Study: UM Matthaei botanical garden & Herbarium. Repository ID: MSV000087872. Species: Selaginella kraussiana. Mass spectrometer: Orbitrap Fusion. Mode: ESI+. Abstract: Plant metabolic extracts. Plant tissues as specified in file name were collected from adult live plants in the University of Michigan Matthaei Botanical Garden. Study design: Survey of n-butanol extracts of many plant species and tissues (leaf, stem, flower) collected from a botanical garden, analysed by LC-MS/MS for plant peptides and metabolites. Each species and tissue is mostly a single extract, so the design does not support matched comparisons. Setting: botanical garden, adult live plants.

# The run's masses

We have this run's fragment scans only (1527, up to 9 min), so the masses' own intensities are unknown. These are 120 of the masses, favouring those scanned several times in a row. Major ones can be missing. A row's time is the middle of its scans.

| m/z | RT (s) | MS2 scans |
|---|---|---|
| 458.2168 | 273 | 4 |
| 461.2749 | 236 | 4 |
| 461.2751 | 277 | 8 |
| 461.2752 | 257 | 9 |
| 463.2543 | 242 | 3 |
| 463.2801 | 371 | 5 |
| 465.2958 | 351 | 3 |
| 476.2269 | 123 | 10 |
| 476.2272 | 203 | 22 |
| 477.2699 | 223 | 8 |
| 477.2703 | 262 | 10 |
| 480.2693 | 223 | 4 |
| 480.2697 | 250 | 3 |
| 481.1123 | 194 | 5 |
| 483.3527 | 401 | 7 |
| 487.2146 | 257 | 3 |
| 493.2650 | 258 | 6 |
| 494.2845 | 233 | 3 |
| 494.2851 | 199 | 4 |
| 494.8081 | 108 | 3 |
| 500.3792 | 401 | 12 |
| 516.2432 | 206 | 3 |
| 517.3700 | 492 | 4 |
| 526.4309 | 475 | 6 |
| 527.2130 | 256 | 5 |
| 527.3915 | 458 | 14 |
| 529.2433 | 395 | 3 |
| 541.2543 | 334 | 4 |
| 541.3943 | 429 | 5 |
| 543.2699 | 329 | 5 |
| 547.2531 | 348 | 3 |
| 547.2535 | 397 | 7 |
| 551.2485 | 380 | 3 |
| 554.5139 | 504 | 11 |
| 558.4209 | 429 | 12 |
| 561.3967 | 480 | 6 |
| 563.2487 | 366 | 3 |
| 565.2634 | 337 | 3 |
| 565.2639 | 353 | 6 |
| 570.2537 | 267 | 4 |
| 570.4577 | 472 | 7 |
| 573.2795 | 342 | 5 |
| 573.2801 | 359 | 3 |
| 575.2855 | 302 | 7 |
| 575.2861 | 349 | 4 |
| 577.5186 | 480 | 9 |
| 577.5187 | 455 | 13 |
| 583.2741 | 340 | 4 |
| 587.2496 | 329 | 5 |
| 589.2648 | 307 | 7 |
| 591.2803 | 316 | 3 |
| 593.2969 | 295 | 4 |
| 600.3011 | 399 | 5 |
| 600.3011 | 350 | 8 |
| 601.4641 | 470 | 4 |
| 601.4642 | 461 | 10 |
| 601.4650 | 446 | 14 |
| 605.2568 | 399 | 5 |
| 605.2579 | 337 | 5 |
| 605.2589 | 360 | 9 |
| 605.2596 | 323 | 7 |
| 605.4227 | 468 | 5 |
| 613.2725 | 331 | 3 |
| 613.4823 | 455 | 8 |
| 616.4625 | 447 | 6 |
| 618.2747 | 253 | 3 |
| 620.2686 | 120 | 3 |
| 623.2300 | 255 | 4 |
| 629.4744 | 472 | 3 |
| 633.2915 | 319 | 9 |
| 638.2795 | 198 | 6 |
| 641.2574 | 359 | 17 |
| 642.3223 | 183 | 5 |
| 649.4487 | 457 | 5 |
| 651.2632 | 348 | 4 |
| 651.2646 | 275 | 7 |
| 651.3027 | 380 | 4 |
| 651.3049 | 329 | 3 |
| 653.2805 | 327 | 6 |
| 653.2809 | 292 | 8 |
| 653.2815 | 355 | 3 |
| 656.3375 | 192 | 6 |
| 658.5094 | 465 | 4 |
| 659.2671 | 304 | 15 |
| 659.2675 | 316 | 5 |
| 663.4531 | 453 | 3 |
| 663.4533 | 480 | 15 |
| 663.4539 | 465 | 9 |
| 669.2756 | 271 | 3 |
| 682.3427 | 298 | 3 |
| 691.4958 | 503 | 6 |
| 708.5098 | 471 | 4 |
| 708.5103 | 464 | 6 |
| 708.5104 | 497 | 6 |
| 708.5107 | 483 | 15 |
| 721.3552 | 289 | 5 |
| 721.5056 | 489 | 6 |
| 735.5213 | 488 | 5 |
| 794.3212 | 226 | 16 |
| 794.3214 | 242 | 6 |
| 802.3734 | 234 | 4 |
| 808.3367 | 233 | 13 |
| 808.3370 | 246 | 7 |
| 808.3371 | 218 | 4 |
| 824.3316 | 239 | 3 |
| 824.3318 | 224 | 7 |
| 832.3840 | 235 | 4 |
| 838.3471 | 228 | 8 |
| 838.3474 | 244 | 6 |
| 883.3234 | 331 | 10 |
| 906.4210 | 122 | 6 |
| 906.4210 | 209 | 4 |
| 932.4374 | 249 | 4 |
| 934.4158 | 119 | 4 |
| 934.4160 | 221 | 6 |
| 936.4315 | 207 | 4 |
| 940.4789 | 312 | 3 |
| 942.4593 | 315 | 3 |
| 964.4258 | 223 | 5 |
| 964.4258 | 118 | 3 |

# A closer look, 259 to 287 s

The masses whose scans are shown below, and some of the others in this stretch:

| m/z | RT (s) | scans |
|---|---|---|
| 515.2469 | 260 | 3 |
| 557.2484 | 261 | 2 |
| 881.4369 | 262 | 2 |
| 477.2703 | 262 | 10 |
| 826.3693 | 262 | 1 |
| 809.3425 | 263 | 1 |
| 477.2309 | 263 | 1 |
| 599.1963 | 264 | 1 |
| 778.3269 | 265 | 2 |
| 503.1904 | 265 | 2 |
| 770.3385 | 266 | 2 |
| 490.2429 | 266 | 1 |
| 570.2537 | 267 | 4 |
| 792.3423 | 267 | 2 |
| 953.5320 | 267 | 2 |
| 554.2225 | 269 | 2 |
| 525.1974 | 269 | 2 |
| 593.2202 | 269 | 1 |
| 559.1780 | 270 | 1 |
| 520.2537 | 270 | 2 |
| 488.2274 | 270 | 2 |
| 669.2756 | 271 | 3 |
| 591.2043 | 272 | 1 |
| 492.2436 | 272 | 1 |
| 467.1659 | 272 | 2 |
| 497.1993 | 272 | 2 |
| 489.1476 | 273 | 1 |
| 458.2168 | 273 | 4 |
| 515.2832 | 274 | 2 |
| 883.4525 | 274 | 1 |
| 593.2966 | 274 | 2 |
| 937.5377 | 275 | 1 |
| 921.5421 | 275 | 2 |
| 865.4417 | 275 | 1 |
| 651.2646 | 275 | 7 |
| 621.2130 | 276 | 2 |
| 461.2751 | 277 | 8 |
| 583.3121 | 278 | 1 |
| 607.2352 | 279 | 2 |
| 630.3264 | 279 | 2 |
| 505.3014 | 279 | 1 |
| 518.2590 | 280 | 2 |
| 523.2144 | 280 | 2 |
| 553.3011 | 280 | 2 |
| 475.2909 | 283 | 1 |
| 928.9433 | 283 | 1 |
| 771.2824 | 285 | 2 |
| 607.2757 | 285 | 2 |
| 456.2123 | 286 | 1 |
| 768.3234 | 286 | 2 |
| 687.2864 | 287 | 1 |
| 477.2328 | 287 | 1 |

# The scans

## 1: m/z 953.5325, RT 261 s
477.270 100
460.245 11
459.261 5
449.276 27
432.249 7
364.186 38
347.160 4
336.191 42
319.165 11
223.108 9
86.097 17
Likely formula C24H36N4O6 ([2M+H]+, ion C48H73N8O12+). Estimated probability 0.82. Class: Carboxylic acids and derivatives. Another ion of the same compound would help confirm this.
Peak assignments:
  432.249 C23H34N3O5+
  364.186 C18H26N3O5+
  336.191 C17H26N3O4+
  223.108 C11H15N2O3+
  86.097 C5H12N+

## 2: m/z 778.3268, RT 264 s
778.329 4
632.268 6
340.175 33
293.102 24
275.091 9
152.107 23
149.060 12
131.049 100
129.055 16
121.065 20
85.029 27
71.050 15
Tentative composition C38H52NO16+. Estimated probability 0.51.
Peak assignments:
  778.329 precursor
  340.175 C17H26NO6+
  293.102 C15H17O6+
  275.091 C15H15O5+
  152.107 C9H14NO+
  149.060 C9H9O2+
  131.049 C9H7O+
  129.055 C6H9O3+
  121.065 C8H9O+
  85.029 C4H5O2+
  71.050 C4H7O+

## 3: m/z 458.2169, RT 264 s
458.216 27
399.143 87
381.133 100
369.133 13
Tentative composition C25H32NO7+. A better scan would help confirm this. Estimated probability 0.75.
Peak assignments:
  458.216 precursor
  399.143 C22H23O7+ loss of C3H9N
  381.133 C22H21O6+
  369.133 C21H21O6+ loss of C4H11NO

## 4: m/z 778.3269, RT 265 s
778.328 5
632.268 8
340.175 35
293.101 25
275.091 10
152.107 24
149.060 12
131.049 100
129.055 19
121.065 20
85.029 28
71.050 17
Tentative composition C38H52NO16+. Estimated probability 0.51.
Peak assignments:
  778.328 precursor
  340.175 C17H26NO6+
  293.101 C15H17O6+
  275.091 C15H15O5+
  152.107 C9H14NO+
  149.060 C9H9O2+
  131.049 C9H7O+
  129.055 C6H9O3+
  121.065 C8H9O+
  85.029 C4H5O2+
  71.050 C4H7O+

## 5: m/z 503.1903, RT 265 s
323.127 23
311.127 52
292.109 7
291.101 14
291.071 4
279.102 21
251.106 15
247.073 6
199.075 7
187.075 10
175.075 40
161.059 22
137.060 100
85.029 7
Composition C26H31O10+; not identified further. Estimated probability 1.00.
Peak assignments:
  323.127 C20H19O4+
  311.127 C19H19O4+
  291.101 C19H15O3+
  291.071 C11H15O9+
  279.102 C18H15O3+
  251.106 C17H15O2+
  199.075 C13H11O2+
  187.075 C12H11O2+
  175.075 C11H11O2+
  161.059 C10H9O2+
  137.060 C8H9O2+
  85.029 C4H5O2+

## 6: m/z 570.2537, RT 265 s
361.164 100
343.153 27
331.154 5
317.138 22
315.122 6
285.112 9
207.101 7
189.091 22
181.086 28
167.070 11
Tentatively COc1cc(C2Oc3c(OC)cc(CCCO)cc3C2COC2OC(CO)C(O)C(O)C2O)cc(OC)c1O or a related isomer (C27H36O12, [M+NH4]+). Estimated probability 0.52. Class: 2-arylbenzofuran flavonoids.
Peak assignments:
  361.164 C20H25O6+
  343.153 C20H23O5+
  331.154 C19H23O5+
  317.138 C18H21O5+
  315.122 C18H19O5+
  285.112 C17H17O4+
  207.101 C12H15O3+
  189.091 C12H13O2+
  181.086 C10H13O3+
  167.070 C9H11O3+

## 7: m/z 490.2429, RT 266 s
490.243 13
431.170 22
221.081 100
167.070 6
Tentative composition C26H36NO8+. Estimated probability 0.52.
Peak assignments:
  490.243 precursor
  431.170 C23H27O8+ loss of C3H9N
  221.081 C12H13O4+
  167.070 C9H11O3+

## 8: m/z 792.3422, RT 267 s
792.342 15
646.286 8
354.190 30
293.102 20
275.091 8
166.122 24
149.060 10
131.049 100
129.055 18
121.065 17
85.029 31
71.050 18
Low-mass fragments fit 85.029 C4H5O2+, 71.050 C4H7O+.

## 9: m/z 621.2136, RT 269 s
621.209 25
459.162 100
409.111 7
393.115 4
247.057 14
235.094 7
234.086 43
Likely formula C28H38O14 ([M+Na]+, ion C28H38NaO14+). Estimated probability 0.99.
Chance of each structure for C28H38O14 [M+Na]+:
  COc1cc(CCCO)cc(OC)c1OC(CO)C(=O)c1cc(OC)c(OC2OC(CO)C(O)C(O)C2O)c(OC)c1 (in silico): 0.13
  not listed: 0.87
Peak assignments:
  621.209 precursor
  459.162 C22H28NaO9+
  409.111 C17H22NaO10+
  393.115 C17H22NaO9+
  247.057 C11H12NaO5+
  235.094 C11H16NaO4+
  234.086 C11H15NaO4+•

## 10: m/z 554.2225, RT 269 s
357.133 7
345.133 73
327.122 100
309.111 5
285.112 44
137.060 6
Likely formula C26H32O12 ([M+NH4]+, ion C26H36NO12+). Estimated probability 1.00. Class: 2-arylbenzofuran flavonoids.
Peak assignments:
  357.133 C20H21O6+
  345.133 C19H21O6+
  327.122 C19H19O5+
  285.112 C17H17O4+
  137.060 C8H9O2+

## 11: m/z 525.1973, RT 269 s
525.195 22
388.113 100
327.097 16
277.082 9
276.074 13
Composition C25H33O12+; not identified further. A better scan would help confirm this.

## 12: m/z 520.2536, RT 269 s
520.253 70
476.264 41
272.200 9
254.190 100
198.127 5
Mass differences fit CO2 to 476.264. Candidate ion formulas, none certain: C27H38NO9+, score 0.84. If C27H38NO9+: fragments: 476.264 C26H38NO7+, 272.200 C18H26NO+, 254.190 C18H24N+, 198.127 C14H16N+.

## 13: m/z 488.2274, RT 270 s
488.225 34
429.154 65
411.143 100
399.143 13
Tentative composition C26H34NO8+. Another ion of the same compound would help confirm this. Estimated probability 0.64.
Peak assignments:
  488.225 precursor
  429.154 C23H25O8+ loss of C3H9N
  411.143 C23H23O7+
  399.143 C22H23O7+ loss of C4H11NO

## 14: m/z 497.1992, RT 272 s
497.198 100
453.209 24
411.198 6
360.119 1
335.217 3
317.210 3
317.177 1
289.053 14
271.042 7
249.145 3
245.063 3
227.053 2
Likely formula C22H34O11 ([M+Na]+, ion C22H34NaO11+). Estimated probability 0.92.
Peak assignments:
  497.198 precursor
  453.209 C21H34NaO9+ loss of CO2
  411.198 C19H32NaO8+ loss of C3H2O3
  317.210 C18H30NaO3+
  289.053 C9H14NaO9+
  271.042 C9H12NaO8+
  245.063 C8H14NaO7+
  227.053 C8H12NaO6+

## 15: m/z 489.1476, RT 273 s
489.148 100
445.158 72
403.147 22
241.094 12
Mass differences fit CO2 to 445.158, C3H2O3 to 403.147. Candidate ion formulas, none certain: C27H25N2O5S+, score 0.17.

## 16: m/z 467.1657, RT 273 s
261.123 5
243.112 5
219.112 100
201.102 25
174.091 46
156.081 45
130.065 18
Low-mass fragments fit 156.081 C11H10N+, 130.065 C9H8N+. Commonly read as 130.065 (indole methylene), though other structures fit. Candidate ion formulas, none certain: C21H27N2O10+, score 0.44.

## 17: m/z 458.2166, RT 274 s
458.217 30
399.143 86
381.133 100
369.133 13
Tentative composition C25H32NO7+. Estimated probability 0.80.
Chance of each structure for C25H32NO7 [M]+:
  COc1cc(C2Oc3c(OC)cc(C=CC(=O)OCC[N+](C)(C)C)cc3C2CO)ccc1O (in silico): 0.12
  not listed: 0.88
Peak assignments:
  458.217 precursor
  399.143 C22H23O7+ loss of C3H9N
  381.133 C22H21O6+
  369.133 C21H21O6+ loss of C4H11NO

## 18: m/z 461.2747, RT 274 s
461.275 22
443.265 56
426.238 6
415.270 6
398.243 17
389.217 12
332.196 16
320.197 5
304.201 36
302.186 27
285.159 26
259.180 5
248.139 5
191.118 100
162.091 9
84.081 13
Tentatively CCC(C)C1NC(=O)C(N)Cc2cc(ccc2OC)C=CNC(=O)C(C(C)(O)CC)NC1=O or a related isomer (C24H36N4O5, [M+H]+). Estimated probability 0.51. Class: Polypeptides.
Chance of each structure for C24H36N4O5 [M+H]+:
  CCC(C)C1NC(=O)C(N)Cc2cc(ccc2OC)C=CNC(=O)C(C(C)(O)CC)NC1=O: 0.37
  not listed: 0.63
Peak assignments:
  461.275 precursor
  443.265 C24H35N4O4+ loss of H2O
  426.238 C24H32N3O4+ loss of H2O + NH3
  415.270 C23H35N4O3+ loss of CH2O2
  398.243 C23H32N3O3+ loss of CH5NO2
  389.217 C20H29N4O4+ loss of C4H8O
  332.196 C18H26N3O3+
  320.197 C17H26N3O3+
  304.201 C17H26N3O2+
  302.186 C17H24N3O2+
  285.159 C17H21N2O2+
  259.180 C16H23N2O+
  248.139 C13H18N3O2+
  191.118 C11H15N2O+
  162.091 C10H12NO+
  84.081 C5H10N+

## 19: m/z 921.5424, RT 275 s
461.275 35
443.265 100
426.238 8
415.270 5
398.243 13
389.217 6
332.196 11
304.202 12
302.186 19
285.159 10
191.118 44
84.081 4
Elutes with scan 18, and together they fit one molecule, C24H36N4O5, as [M+H]+ there and [2M+H]+ here. The ion is then C48H73N8O10+.
Peak assignments:
  426.238 C24H32N3O4+
  398.243 C23H32N3O3+
  304.202 C17H26N3O2+
  302.186 C17H24N3O2+
  285.159 C17H21N2O2+
  191.118 C11H15N2O+
  84.081 C5H10N+

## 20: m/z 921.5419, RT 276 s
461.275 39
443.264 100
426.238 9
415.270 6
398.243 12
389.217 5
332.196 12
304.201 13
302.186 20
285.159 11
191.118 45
Appears at about the same time as scan 18, and the two masses fit one molecule, C24H36N4O5, as [M+H]+ there and [2M+H]+ here. The ion is then C48H73N8O10+.
Peak assignments:
  426.238 C24H32N3O4+
  332.196 C18H26N3O3+
  304.201 C17H26N3O2+
  302.186 C17H24N3O2+
  285.159 C17H21N2O2+
  191.118 C11H15N2O+

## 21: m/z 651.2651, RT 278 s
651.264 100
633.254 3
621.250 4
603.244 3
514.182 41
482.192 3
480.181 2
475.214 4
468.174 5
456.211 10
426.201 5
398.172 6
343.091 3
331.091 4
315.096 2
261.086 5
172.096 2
Tentative composition C33H39N4O10+. A better scan would help confirm this. Estimated probability 0.72.
Peak assignments:
  651.264 precursor
  633.254 C33H37N4O9+ loss of H2O
  603.244 C32H35N4O8+ loss of CH4O2
  514.182 C25H28N3O9+
  482.192 C25H28N3O7+
  480.181 C30H26NO5+
  468.174 C21H28N2O10+•
  398.172 C21H24N3O5+
  343.091 C17H15N2O6+
  261.086 C13H13N2O4+
  172.096 C8H14NO3+

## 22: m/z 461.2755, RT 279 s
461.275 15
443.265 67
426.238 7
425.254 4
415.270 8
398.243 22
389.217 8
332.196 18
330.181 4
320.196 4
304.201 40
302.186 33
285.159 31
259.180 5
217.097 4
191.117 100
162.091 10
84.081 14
Tentatively CCC(C)C1NC(=O)C(N)Cc2cc(ccc2OC)C=CNC(=O)C(C(C)(O)CC)NC1=O or a related isomer (C24H36N4O5, [M+H]+). Estimated probability 0.52. Class: Polypeptides.
Chance of each structure for C24H36N4O5 [M+H]+:
  CCC(C)C1NC(=O)C(N)Cc2cc(ccc2OC)C=CNC(=O)C(C(C)(O)CC)NC1=O: 0.41
  not listed: 0.59
Peak assignments:
  461.275 precursor
  443.265 C24H35N4O4+ loss of H2O
  426.238 C24H32N3O4+ loss of H2O + NH3
  425.254 C24H33N4O3+ loss of 2 H2O
  415.270 C23H35N4O3+ loss of CH2O2
  398.243 C23H32N3O3+ loss of CH5NO2
  389.217 C20H29N4O4+ loss of C4H8O
  332.196 C18H26N3O3+
  330.181 C18H24N3O3+
  320.196 C17H26N3O3+
  304.201 C17H26N3O2+
  302.186 C17H24N3O2+
  285.159 C17H21N2O2+
  259.180 C16H23N2O+
  217.097 C12H13N2O2+
  191.117 C11H15N2O+
  162.091 C10H12NO+
  84.081 C5H10N+

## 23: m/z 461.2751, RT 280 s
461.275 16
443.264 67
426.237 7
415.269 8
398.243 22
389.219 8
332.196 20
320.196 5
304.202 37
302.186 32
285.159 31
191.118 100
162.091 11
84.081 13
Tentatively CCC(C)C1NC(=O)C(N)Cc2cc(ccc2OC)C=CNC(=O)C(C(C)(O)CC)NC1=O or a related isomer (C24H36N4O5, [M+H]+). Estimated probability 0.52. Class: Polypeptides.
Chance of each structure for C24H36N4O5 [M+H]+:
  CCC(C)C1NC(=O)C(N)Cc2cc(ccc2OC)C=CNC(=O)C(C(C)(O)CC)NC1=O: 0.41
  not listed: 0.59
Peak assignments:
  461.275 precursor
  443.264 C24H35N4O4+ loss of H2O
  426.237 C24H32N3O4+ loss of H2O + NH3
  415.269 C23H35N4O3+ loss of CH2O2
  398.243 C23H32N3O3+ loss of CH5NO2
  389.219 C20H29N4O4+ loss of C4H8O
  332.196 C18H26N3O3+
  320.196 C17H26N3O3+
  304.202 C17H26N3O2+
  302.186 C17H24N3O2+
  285.159 C17H21N2O2+
  191.118 C11H15N2O+
  162.091 C10H12NO+
  84.081 C5H10N+

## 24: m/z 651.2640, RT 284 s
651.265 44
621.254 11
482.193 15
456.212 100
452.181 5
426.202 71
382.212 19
Tentative composition C33H39N4O10+. A better scan would help confirm this. Estimated probability 0.64.
Peak assignments:
  651.265 precursor
  621.254 C32H37N4O9+ loss of CH2O
  482.193 C25H28N3O7+
  456.212 C24H30N3O6+
  452.181 C24H26N3O6+
  426.202 C23H28N3O5+
  382.212 C22H28N3O3+

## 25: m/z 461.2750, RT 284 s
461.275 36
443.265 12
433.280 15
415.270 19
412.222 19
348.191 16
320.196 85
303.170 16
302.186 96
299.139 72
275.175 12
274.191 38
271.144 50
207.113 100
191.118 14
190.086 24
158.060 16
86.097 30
Tentatively CCC(C)C1NC(=O)C(N)Cc2cc(ccc2OC)C=CNC(=O)C(C(C)(O)CC)NC1=O or a related isomer (C24H36N4O5, [M+H]+). Estimated probability 0.51. Class: Polypeptides. A better scan would help confirm this.
Chance of each structure for C24H36N4O5 [M+H]+:
  CCC(C)C1NC(=O)C(N)Cc2cc(ccc2OC)C=CNC(=O)C(C(C)(O)CC)NC1=O: 0.37
  not listed: 0.63
Peak assignments:
  461.275 precursor
  443.265 C24H35N4O4+ loss of H2O
  433.280 C23H37N4O4+ loss of CO
  415.270 C23H35N4O3+ loss of CH2O2
  412.222 C23H30N3O4+
  348.191 C18H26N3O4+
  320.196 C17H26N3O3+
  303.170 C17H23N2O3+
  302.186 C17H24N3O2+
  299.139 C17H19N2O3+
  275.175 C16H23N2O2+
  274.191 C16H24N3O+
  271.144 C16H19N2O2+
  207.113 C11H15N2O2+
  191.118 C11H15N2O+
  190.086 C11H12NO2+
  158.060 C10H8NO+
  86.097 C5H12N+

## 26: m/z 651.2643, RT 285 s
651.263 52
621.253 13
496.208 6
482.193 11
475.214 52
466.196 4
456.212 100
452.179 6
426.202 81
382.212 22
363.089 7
Tentative composition C33H39N4O10+. A better scan would help confirm this. Estimated probability 0.62.
Peak assignments:
  651.263 precursor
  496.208 C26H30N3O7+
  482.193 C25H28N3O7+
  466.196 C25H28N3O6+
  456.212 C24H30N3O6+
  426.202 C23H28N3O5+
  382.212 C22H28N3O3+

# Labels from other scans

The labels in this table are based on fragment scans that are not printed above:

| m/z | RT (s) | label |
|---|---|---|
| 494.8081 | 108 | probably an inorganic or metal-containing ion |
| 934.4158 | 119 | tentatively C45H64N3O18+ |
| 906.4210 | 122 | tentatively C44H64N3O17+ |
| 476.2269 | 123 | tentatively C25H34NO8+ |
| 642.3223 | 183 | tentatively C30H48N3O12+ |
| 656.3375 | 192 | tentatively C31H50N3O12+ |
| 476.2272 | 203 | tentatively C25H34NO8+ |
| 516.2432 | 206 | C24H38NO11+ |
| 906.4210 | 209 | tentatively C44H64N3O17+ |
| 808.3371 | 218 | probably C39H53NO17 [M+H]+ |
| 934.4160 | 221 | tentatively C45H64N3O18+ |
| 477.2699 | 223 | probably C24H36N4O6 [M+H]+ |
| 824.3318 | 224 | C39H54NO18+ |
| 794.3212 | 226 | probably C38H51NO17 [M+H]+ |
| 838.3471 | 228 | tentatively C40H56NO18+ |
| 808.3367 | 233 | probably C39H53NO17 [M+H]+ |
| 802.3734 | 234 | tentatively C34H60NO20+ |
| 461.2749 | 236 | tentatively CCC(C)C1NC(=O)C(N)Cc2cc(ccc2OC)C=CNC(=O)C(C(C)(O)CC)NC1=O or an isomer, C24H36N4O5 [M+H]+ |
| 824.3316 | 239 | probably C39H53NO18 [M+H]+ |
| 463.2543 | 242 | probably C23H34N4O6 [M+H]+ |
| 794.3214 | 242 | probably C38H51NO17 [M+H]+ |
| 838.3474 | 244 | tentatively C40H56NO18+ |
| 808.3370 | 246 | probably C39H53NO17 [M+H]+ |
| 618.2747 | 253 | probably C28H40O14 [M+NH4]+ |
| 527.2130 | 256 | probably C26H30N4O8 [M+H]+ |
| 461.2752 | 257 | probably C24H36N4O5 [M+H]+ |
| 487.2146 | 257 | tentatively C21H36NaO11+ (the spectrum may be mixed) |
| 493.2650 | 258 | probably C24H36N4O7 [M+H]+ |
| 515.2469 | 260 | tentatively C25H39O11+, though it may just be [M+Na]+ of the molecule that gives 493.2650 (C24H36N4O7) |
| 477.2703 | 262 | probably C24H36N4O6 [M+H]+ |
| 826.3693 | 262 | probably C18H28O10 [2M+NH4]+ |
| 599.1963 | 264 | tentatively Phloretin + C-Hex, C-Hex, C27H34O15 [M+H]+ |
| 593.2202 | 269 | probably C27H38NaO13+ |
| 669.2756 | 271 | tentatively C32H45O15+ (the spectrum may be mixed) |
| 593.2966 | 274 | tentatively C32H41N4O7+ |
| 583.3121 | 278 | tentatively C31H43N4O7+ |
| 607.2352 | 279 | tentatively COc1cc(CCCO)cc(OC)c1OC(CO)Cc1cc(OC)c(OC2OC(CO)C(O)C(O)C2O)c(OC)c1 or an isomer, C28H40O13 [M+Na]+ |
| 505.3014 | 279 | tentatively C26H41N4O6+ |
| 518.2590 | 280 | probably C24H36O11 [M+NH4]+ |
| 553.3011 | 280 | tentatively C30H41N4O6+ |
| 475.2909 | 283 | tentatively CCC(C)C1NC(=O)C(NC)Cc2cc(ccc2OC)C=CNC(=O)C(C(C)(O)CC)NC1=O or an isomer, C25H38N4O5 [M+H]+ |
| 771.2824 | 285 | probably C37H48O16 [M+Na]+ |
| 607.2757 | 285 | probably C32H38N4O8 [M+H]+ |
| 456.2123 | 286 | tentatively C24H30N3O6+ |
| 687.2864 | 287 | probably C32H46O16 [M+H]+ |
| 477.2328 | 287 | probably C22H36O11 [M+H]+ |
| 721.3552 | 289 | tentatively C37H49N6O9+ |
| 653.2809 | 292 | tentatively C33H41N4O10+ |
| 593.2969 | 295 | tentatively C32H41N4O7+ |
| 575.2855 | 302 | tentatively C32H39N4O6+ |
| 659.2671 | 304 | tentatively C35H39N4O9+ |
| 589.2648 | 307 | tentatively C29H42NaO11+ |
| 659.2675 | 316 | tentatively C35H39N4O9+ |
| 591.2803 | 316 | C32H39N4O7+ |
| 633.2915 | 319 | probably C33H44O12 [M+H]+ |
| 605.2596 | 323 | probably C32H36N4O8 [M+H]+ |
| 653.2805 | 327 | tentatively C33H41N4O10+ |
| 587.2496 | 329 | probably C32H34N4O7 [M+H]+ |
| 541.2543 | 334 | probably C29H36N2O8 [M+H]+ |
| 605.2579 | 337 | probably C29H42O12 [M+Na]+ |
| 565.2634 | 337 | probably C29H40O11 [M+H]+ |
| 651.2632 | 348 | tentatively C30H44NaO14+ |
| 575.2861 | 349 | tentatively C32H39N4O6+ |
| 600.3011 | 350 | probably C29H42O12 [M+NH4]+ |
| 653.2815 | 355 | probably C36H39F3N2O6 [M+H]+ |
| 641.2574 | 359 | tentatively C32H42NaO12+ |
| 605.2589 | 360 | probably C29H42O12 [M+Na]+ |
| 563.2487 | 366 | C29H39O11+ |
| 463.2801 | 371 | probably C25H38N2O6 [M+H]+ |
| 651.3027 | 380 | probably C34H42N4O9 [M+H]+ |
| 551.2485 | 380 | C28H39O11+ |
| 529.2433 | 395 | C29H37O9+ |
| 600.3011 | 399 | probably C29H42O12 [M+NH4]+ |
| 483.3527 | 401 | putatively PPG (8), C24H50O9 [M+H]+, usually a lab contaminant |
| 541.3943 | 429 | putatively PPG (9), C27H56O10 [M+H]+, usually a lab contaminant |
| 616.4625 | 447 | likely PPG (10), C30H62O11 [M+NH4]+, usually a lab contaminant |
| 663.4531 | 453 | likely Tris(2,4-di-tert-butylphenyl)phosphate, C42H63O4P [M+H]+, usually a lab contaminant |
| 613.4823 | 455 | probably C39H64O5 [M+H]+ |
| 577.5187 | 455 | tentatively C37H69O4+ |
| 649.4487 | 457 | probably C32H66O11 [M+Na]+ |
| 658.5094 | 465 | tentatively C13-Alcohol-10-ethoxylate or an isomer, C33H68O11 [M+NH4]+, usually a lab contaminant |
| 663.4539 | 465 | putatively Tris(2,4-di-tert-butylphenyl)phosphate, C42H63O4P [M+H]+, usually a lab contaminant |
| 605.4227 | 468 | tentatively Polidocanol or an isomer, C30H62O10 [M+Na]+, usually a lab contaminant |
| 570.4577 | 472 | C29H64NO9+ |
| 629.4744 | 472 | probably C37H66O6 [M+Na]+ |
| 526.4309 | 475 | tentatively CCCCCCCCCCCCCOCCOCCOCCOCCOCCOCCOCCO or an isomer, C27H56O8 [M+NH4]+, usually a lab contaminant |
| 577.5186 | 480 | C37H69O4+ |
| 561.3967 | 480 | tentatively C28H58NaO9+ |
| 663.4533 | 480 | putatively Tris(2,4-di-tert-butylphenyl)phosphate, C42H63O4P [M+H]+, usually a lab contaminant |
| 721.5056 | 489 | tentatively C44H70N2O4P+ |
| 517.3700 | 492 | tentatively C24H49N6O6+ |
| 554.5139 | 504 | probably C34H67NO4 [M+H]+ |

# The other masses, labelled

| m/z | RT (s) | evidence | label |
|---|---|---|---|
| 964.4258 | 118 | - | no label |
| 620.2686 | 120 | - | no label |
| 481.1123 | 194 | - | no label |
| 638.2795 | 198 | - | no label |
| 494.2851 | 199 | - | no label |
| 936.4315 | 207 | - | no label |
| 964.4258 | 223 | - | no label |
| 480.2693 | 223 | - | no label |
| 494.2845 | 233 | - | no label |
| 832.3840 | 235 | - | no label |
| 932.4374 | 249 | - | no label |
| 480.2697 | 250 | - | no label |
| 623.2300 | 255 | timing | probably [M+Na]+ of the molecule that gives 618.2747 (C28H40O14) |
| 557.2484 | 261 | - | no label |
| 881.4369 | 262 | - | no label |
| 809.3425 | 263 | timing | probably [2M+H]+ of the molecule that gives 826.3693 (C18H28O10) |
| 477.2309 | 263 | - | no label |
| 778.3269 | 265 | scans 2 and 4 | tentatively C38H52NO16+ |
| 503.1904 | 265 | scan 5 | C26H31O10+ |
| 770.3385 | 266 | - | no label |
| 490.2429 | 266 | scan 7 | tentatively C26H36NO8+ |
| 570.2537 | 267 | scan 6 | tentatively COc1cc(C2Oc3c(OC)cc(CCCO)cc3C2COC2OC(CO)C(O)C(O)C2O)cc(OC)c1O or an isomer, C27H36O12 [M+NH4]+ |
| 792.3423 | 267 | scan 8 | no label |
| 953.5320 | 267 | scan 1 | probably C24H36N4O6 [2M+H]+ |
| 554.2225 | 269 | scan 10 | probably C26H32O12 [M+NH4]+ |
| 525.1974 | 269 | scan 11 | probably C25H33O12+ |
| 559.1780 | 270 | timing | probably [M+Na]+ of the molecule that gives 554.2225 (C26H32O12) |
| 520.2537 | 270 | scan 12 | no label |
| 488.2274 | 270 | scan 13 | tentatively C26H34NO8+ |
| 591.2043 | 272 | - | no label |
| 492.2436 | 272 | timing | probably [M+NH4]+ of the molecule that gives 497.1993 (C22H34O11) |
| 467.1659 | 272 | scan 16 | no label |
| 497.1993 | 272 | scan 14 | probably C22H34O11 [M+Na]+ |
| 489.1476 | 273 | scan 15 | no label |
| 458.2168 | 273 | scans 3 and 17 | tentatively C25H32NO7+ |
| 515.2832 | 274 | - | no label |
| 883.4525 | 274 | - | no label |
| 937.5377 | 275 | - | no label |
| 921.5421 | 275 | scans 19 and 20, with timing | probably [2M+H]+ of the molecule that gives 461.2751 (C24H36N4O5) |
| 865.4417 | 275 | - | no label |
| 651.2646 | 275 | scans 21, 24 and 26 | tentatively C33H39N4O10+ |
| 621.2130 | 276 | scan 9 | probably C28H38O14 [M+Na]+ |
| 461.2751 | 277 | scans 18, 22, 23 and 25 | tentatively CCC(C)C1NC(=O)C(N)Cc2cc(ccc2OC)C=CNC(=O)C(C(C)(O)CC)NC1=O or an isomer, C24H36N4O5 [M+H]+ |
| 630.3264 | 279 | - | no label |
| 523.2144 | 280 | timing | probably [M+Na]+ of the molecule that gives 518.2590 (C24H36O11) |
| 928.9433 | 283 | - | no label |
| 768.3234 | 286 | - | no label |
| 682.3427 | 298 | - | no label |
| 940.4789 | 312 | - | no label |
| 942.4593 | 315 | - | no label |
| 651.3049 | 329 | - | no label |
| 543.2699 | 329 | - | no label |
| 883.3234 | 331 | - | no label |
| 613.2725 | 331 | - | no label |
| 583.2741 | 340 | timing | probably [M+H]+ of the molecule that gives 605.2579 (C29H42O12) |
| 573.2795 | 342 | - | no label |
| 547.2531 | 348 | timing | probably [M+H-2H2O]+ of the molecule that gives 600.3011 (C29H42O12) |
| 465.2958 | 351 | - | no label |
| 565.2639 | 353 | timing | probably [M+H-H2O]+ of the molecule that gives 600.3011 (C29H42O12) |
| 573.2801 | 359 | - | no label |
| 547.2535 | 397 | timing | probably [M+H-2H2O]+ of the molecule that gives 600.3011 (C29H42O12) |
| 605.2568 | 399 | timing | probably [M+Na]+ of the molecule that gives 600.3011 (C29H42O12) |
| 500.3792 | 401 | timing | probably [M+NH4]+ of the molecule that gives 483.3527 (putatively PPG (8)), usually a lab contaminant |
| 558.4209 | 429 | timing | probably [M+NH4]+ of the molecule that gives 541.3943 (putatively PPG (9)), usually a lab contaminant |
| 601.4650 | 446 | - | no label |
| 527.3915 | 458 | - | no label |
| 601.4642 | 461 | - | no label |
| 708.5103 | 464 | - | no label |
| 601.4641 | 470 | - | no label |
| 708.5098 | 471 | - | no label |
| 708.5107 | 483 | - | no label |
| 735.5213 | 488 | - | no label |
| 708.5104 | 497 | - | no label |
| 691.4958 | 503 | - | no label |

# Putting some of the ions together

- At 253 s, 2 masses probably come from one molecule, C28H40O14: 618.2747 [M+NH4]+ and 623.2300 [M+Na]+.
- At 262 s, 2 masses probably come from one molecule, C18H28O10: 826.3693 [2M+NH4]+ and 809.3425 [2M+H]+.
- At 269 s, 2 masses probably come from one molecule, C26H32O12: 554.2225 [M+NH4]+ and 559.1780 [M+Na]+.
- At 272 s, 2 masses probably come from one molecule, C22H34O11: 497.1993 [M+Na]+ and 492.2436 [M+NH4]+.
- At 277 s, 2 masses probably come from one molecule, tentatively CCC(C)C1NC(=O)C(N)Cc2cc(ccc2OC)C=CNC(=O)C(C(C)(O)CC)NC1=O or an isomer (C24H36N4O5): 461.2751 [M+H]+ and 921.5421 [2M+H]+.
- At 280 s, 2 masses probably come from one molecule, C24H36O11: 518.2590 [M+NH4]+ and 523.2144 [M+Na]+.
- At 337 s, 2 masses probably come from one molecule, C29H42O12: 605.2579 [M+Na]+ and 583.2741 [M+H]+.
- At 350 s, 3 masses probably come from one molecule, C29H42O12: 600.3011 [M+NH4]+, 565.2639 [M+H-H2O]+ and 547.2531 [M+H-2H2O]+.
- At 399 s, 3 masses probably come from one molecule, C29H42O12: 600.3011 [M+NH4]+, 605.2568 [M+Na]+ and 547.2535 [M+H-2H2O]+.
- At 401 s, 2 masses probably come from one molecule, putatively PPG (8) (C24H50O9), usually a lab contaminant: 483.3527 [M+H]+ and 500.3792 [M+NH4]+.
- At 429 s, 2 masses probably come from one molecule, putatively PPG (9) (C27H56O10), usually a lab contaminant: 541.3943 [M+H]+ and 558.4209 [M+NH4]+.